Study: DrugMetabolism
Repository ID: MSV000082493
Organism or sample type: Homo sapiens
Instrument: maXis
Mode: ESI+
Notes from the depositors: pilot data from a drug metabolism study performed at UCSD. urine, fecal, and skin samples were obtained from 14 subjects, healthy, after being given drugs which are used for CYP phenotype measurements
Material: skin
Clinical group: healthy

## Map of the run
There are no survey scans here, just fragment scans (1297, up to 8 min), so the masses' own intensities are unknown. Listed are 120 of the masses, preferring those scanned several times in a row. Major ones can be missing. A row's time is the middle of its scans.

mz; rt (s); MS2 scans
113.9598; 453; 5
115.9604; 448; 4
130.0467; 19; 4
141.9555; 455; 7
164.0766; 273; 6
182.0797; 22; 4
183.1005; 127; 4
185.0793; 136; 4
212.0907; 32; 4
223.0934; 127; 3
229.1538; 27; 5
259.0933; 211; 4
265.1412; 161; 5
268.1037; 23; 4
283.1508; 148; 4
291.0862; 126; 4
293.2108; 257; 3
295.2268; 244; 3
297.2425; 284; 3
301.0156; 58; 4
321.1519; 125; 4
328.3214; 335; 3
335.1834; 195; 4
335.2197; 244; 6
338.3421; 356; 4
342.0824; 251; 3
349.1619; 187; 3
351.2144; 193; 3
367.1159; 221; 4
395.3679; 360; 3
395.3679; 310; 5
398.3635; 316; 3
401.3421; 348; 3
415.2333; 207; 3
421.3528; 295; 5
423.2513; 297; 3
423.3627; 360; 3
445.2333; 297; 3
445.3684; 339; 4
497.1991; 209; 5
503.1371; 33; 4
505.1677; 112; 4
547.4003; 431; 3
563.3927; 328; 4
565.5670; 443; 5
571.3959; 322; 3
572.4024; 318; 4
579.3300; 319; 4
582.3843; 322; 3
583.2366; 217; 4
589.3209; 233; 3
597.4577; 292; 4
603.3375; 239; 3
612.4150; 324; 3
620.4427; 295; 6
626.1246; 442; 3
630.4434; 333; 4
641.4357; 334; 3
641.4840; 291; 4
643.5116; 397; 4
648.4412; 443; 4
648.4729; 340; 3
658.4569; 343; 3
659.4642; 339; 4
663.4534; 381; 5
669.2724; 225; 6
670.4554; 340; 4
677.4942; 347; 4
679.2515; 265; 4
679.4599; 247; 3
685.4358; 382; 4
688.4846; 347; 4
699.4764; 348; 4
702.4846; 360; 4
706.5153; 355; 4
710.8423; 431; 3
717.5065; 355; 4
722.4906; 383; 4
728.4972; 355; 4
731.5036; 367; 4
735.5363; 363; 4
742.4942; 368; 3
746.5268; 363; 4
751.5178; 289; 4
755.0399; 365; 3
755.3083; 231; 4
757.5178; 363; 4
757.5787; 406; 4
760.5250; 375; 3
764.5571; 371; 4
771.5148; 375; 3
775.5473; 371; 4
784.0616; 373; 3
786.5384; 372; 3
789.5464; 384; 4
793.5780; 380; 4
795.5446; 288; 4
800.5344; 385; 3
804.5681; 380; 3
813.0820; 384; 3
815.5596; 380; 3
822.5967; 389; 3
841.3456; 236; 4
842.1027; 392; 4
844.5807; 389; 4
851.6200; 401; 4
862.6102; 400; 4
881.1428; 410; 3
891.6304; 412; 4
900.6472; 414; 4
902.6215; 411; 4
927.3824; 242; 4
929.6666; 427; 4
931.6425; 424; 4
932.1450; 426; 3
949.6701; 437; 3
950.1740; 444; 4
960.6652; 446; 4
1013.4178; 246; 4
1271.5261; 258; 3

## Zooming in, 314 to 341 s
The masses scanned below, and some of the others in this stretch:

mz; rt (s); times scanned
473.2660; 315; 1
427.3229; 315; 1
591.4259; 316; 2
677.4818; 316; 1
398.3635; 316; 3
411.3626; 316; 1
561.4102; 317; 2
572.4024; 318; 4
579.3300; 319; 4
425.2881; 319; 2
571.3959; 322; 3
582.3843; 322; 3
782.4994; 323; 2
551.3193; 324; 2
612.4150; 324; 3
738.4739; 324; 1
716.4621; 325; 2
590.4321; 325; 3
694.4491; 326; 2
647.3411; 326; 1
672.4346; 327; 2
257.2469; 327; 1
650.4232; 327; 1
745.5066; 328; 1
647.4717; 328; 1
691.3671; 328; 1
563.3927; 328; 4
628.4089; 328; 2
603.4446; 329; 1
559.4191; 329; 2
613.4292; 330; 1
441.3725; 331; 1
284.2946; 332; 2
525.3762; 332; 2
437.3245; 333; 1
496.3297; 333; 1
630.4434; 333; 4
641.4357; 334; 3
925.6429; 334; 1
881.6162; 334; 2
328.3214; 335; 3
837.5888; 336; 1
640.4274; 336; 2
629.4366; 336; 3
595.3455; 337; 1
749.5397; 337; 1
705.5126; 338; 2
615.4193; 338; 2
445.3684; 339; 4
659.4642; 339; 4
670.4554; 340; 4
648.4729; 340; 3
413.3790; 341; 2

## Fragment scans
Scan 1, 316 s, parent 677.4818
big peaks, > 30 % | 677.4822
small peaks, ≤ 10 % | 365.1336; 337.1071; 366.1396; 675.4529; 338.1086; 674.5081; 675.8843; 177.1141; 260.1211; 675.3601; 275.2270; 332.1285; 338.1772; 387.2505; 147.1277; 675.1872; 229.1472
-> Ion formula probably C34H70NaO11+. Another ion of the same compound would help confirm this.

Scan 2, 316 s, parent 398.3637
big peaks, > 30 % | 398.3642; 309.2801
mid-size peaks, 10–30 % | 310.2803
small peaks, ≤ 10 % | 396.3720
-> Ion formula probably C24H48NO3+. A better scan would help confirm this.
Peak formulas, by exact mass: 309.2801 C20H37O2+ (C4H11NO lost); 398.3642 precursor

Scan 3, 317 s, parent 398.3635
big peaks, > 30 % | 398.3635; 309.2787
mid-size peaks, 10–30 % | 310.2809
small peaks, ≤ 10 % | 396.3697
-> Ion formula probably C24H48NO3+. A better scan would help confirm this.
Peak formulas, by exact mass: 309.2787 C20H37O2+ (C4H11NO lost); 398.3635 precursor

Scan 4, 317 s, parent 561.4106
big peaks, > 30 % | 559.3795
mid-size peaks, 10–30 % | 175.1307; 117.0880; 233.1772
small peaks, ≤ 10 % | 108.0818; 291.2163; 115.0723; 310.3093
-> Ion formula probably C34H57O6+. A better scan would help confirm this. Much of the strong signal is not assigned to this ion.

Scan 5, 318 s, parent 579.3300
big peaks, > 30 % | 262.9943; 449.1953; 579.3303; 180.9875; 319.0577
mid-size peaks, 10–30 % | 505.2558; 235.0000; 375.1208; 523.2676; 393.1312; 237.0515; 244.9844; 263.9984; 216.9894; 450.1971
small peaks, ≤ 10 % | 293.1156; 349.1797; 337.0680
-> Ion formula probably C28H52O10P+.
Peak formulas, by exact mass: 180.9875 C4H6O6P+; 216.9894 C7H6O6P+; 244.9844 C8H6O7P+; 337.0680 C12H18O9P+; 393.1312 C16H26O9P+; 449.1953 C20H34O9P+; 505.2558 C24H42O9P+ (C4H10O lost); 523.2676 C24H44O10P+ (C4H8 lost); 579.3303 precursor

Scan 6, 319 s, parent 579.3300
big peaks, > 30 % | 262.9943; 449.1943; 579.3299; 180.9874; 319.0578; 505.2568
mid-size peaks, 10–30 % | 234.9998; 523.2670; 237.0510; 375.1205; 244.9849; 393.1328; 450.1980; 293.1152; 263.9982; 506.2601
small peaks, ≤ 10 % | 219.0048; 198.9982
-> Ion formula probably C28H52O10P+.
Peak formulas, by exact mass: 180.9874 C4H6O6P+; 198.9982 C4H8O7P+; 237.0510 C8H14O6P+; 244.9849 C8H6O7P+; 393.1328 C16H26O9P+; 449.1943 C20H34O9P+; 505.2568 C24H42O9P+ (C4H10O lost); 523.2670 C24H44O10P+ (C4H8 lost); 579.3299 precursor

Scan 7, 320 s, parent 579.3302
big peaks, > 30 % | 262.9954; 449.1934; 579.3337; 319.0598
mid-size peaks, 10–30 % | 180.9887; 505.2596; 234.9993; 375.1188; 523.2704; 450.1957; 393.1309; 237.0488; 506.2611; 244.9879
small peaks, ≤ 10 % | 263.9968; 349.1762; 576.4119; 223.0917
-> Ion formula probably C28H52O10P+.

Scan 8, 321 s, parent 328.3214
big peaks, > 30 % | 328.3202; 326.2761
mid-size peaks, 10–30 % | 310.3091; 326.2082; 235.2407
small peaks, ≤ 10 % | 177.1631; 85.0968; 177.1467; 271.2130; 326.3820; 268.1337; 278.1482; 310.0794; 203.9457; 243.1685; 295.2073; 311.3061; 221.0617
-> Ion formula C20H42NO2+; adduct and structure open. A better scan would help confirm this.

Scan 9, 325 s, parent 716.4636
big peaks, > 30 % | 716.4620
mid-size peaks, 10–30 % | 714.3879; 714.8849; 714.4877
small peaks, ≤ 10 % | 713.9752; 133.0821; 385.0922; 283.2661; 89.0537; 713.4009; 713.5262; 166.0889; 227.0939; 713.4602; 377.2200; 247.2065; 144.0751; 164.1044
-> Ion formula probably C34H70NO12S+. A better scan would help confirm this.

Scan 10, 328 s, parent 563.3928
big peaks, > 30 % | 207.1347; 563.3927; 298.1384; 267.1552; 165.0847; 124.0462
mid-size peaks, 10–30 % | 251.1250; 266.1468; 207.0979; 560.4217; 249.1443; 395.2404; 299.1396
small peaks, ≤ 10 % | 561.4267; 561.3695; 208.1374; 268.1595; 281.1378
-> Ion formula probably C31H56NaO7+.
Peak formulas, by exact mass: 207.0979 C10H16NaO3+; 207.1347 C11H20NaO2+; 249.1443 C13H22NaO3+; 281.1378 C15H21O5+; 563.3927 precursor

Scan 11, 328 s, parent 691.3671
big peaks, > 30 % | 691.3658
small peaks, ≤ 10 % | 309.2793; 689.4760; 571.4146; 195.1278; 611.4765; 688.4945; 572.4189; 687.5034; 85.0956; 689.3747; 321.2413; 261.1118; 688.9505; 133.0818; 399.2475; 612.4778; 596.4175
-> No formula scored well. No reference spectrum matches.

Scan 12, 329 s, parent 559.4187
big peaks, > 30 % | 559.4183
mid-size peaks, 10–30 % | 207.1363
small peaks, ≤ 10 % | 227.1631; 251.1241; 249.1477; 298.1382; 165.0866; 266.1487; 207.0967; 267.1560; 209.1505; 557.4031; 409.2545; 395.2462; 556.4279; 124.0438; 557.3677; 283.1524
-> Likely formula C29H60O8 ([M+Na]+, ion C29H60NaO8+). Another ion of the same compound would help confirm this.
Peak formulas, by exact mass: 249.1477 C15H21O3+; 559.4183 precursor

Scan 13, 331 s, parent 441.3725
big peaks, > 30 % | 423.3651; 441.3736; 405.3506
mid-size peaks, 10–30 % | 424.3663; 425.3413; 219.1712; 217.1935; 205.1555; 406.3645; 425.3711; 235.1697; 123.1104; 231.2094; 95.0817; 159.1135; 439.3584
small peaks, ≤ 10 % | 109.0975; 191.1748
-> Ion formula C30H49O2+; adduct and structure open.

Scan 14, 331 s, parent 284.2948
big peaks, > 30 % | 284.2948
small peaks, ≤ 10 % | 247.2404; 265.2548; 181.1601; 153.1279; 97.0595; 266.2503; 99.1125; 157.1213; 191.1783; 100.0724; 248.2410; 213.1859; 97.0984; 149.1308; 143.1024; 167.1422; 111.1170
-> Ion formula probably C18H38NO+.

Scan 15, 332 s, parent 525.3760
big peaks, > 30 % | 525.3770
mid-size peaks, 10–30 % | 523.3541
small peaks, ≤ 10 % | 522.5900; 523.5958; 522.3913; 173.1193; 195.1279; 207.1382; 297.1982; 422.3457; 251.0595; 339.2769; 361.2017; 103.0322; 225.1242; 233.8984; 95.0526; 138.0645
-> Ion formula probably C28H54NaO7+. A better scan would help confirm this.

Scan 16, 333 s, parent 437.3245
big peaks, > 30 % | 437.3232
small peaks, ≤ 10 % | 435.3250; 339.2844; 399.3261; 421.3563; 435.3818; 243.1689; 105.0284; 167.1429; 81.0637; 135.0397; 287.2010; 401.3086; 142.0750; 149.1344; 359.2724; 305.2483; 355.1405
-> Ion formula probably C24H46NaO5+. Another ion of the same compound would help confirm this.

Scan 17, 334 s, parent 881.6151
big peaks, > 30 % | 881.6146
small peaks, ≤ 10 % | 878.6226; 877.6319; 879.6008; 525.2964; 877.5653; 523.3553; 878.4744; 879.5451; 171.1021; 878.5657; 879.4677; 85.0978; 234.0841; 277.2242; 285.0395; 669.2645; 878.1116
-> Ion formula probably C44H90NaO15+. Another ion of the same compound would help confirm this.

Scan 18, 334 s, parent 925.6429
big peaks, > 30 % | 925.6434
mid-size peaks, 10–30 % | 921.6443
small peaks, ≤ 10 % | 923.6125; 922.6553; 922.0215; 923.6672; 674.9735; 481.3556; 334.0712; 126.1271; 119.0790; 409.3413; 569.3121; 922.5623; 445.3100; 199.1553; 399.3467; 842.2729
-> Ion formula probably C46H94NaO16+. Another ion of the same compound would help confirm this.

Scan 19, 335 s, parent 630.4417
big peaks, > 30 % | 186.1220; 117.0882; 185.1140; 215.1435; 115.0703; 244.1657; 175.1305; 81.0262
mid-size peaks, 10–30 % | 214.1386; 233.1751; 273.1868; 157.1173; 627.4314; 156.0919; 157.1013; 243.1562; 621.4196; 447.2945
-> Ion formula probably C36H60N3O6+. The call may need more than this one scan.
Peak formulas, by exact mass: 157.1013 C12H13+; 186.1220 C8H16N3O2+; 215.1435 C15H19O+; 233.1751 C12H25O4+; 244.1657 C11H22N3O3+

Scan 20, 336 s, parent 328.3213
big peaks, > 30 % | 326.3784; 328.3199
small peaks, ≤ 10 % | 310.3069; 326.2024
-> Ion formula probably C20H42NO2+.

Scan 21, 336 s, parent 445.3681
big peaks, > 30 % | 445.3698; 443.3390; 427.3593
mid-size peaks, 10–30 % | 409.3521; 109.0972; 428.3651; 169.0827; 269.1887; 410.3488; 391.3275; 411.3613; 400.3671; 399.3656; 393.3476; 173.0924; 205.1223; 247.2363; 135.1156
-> Ion formula probably C29H49O3+.

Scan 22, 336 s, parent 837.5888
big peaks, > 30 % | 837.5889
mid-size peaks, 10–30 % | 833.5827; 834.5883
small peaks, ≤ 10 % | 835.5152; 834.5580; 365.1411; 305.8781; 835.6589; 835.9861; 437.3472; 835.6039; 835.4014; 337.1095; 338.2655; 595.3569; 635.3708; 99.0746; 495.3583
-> Ion formula probably C42H86NaO14+. Another ion of the same compound would help confirm this.

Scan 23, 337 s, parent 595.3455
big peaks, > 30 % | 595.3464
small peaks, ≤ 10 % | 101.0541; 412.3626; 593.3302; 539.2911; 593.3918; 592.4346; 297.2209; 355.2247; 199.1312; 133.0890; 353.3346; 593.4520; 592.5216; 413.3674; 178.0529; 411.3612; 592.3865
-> Ion formula probably C30H52NaO10+. Another ion of the same compound would help confirm this.

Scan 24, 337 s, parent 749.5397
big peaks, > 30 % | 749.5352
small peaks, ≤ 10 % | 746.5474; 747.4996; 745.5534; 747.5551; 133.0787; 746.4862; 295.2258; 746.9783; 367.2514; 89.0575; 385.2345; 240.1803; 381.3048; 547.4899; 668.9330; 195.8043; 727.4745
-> Ion formula probably C38H78NaO12+. Another ion of the same compound would help confirm this.

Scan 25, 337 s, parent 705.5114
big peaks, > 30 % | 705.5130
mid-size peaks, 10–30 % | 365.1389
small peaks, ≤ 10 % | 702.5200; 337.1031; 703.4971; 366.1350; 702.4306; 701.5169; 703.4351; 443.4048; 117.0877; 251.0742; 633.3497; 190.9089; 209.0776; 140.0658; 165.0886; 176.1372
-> Ion formula probably C36H74NaO11+. Another ion of the same compound would help confirm this.

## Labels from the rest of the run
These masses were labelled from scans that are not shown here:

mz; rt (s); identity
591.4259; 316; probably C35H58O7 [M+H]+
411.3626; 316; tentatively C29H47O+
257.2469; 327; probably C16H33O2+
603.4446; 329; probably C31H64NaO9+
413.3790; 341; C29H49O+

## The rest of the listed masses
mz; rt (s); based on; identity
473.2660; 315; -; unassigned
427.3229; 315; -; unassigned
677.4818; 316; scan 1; tentatively C34H70NaO11+
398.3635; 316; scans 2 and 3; tentatively C24H48NO3+
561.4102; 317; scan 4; tentatively C34H57O6+ (the spectrum may be mixed)
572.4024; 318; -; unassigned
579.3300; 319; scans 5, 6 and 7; tentatively C28H52O10P+
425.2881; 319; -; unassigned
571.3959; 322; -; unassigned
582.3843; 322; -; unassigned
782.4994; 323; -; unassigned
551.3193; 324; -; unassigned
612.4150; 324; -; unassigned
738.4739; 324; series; likely a PEG-type polymer or detergent, in a series 44.026 Da apart in neutral mass
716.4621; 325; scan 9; tentatively C34H70NO12S+, in a PEG-type series, so probably a contaminant
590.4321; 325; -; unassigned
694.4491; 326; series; likely a PEG-type polymer or detergent, in a series 44.026 Da apart in neutral mass
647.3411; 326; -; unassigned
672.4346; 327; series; likely a PEG-type polymer or detergent, in a series 44.026 Da apart in neutral mass
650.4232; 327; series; likely a PEG-type polymer or detergent, in a series 44.026 Da apart in neutral mass
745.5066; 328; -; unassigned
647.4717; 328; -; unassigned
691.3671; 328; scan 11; unassigned
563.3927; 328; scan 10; tentatively C31H56NaO7+
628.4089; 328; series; likely a PEG-type polymer or detergent, in a series 44.026 Da apart in neutral mass
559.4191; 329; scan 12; probably C29H60O8 [M+Na]+
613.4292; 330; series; likely a PEG-type polymer or detergent, in a series 44.026 Da apart in neutral mass
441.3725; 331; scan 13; probably C30H49O2+
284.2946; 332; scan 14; tentatively C18H38NO+
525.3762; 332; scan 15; tentatively C28H54NaO7+, in a PEG-type series, so probably a contaminant
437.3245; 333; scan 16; tentatively C24H46NaO5+, in a PEG-type series, so probably a contaminant
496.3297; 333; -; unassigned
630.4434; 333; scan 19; tentatively C36H60N3O6+
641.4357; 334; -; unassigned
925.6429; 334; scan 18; tentatively C46H94NaO16+
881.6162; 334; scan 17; tentatively C44H90NaO15+
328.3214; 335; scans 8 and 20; probably C20H42NO2+
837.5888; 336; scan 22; tentatively C42H86NaO14+
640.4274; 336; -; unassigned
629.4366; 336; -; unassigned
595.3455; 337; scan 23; tentatively C30H52NaO10+
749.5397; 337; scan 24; tentatively C38H78NaO12+
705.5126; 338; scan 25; tentatively C36H74NaO11+
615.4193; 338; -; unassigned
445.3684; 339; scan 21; tentatively C29H49O3+
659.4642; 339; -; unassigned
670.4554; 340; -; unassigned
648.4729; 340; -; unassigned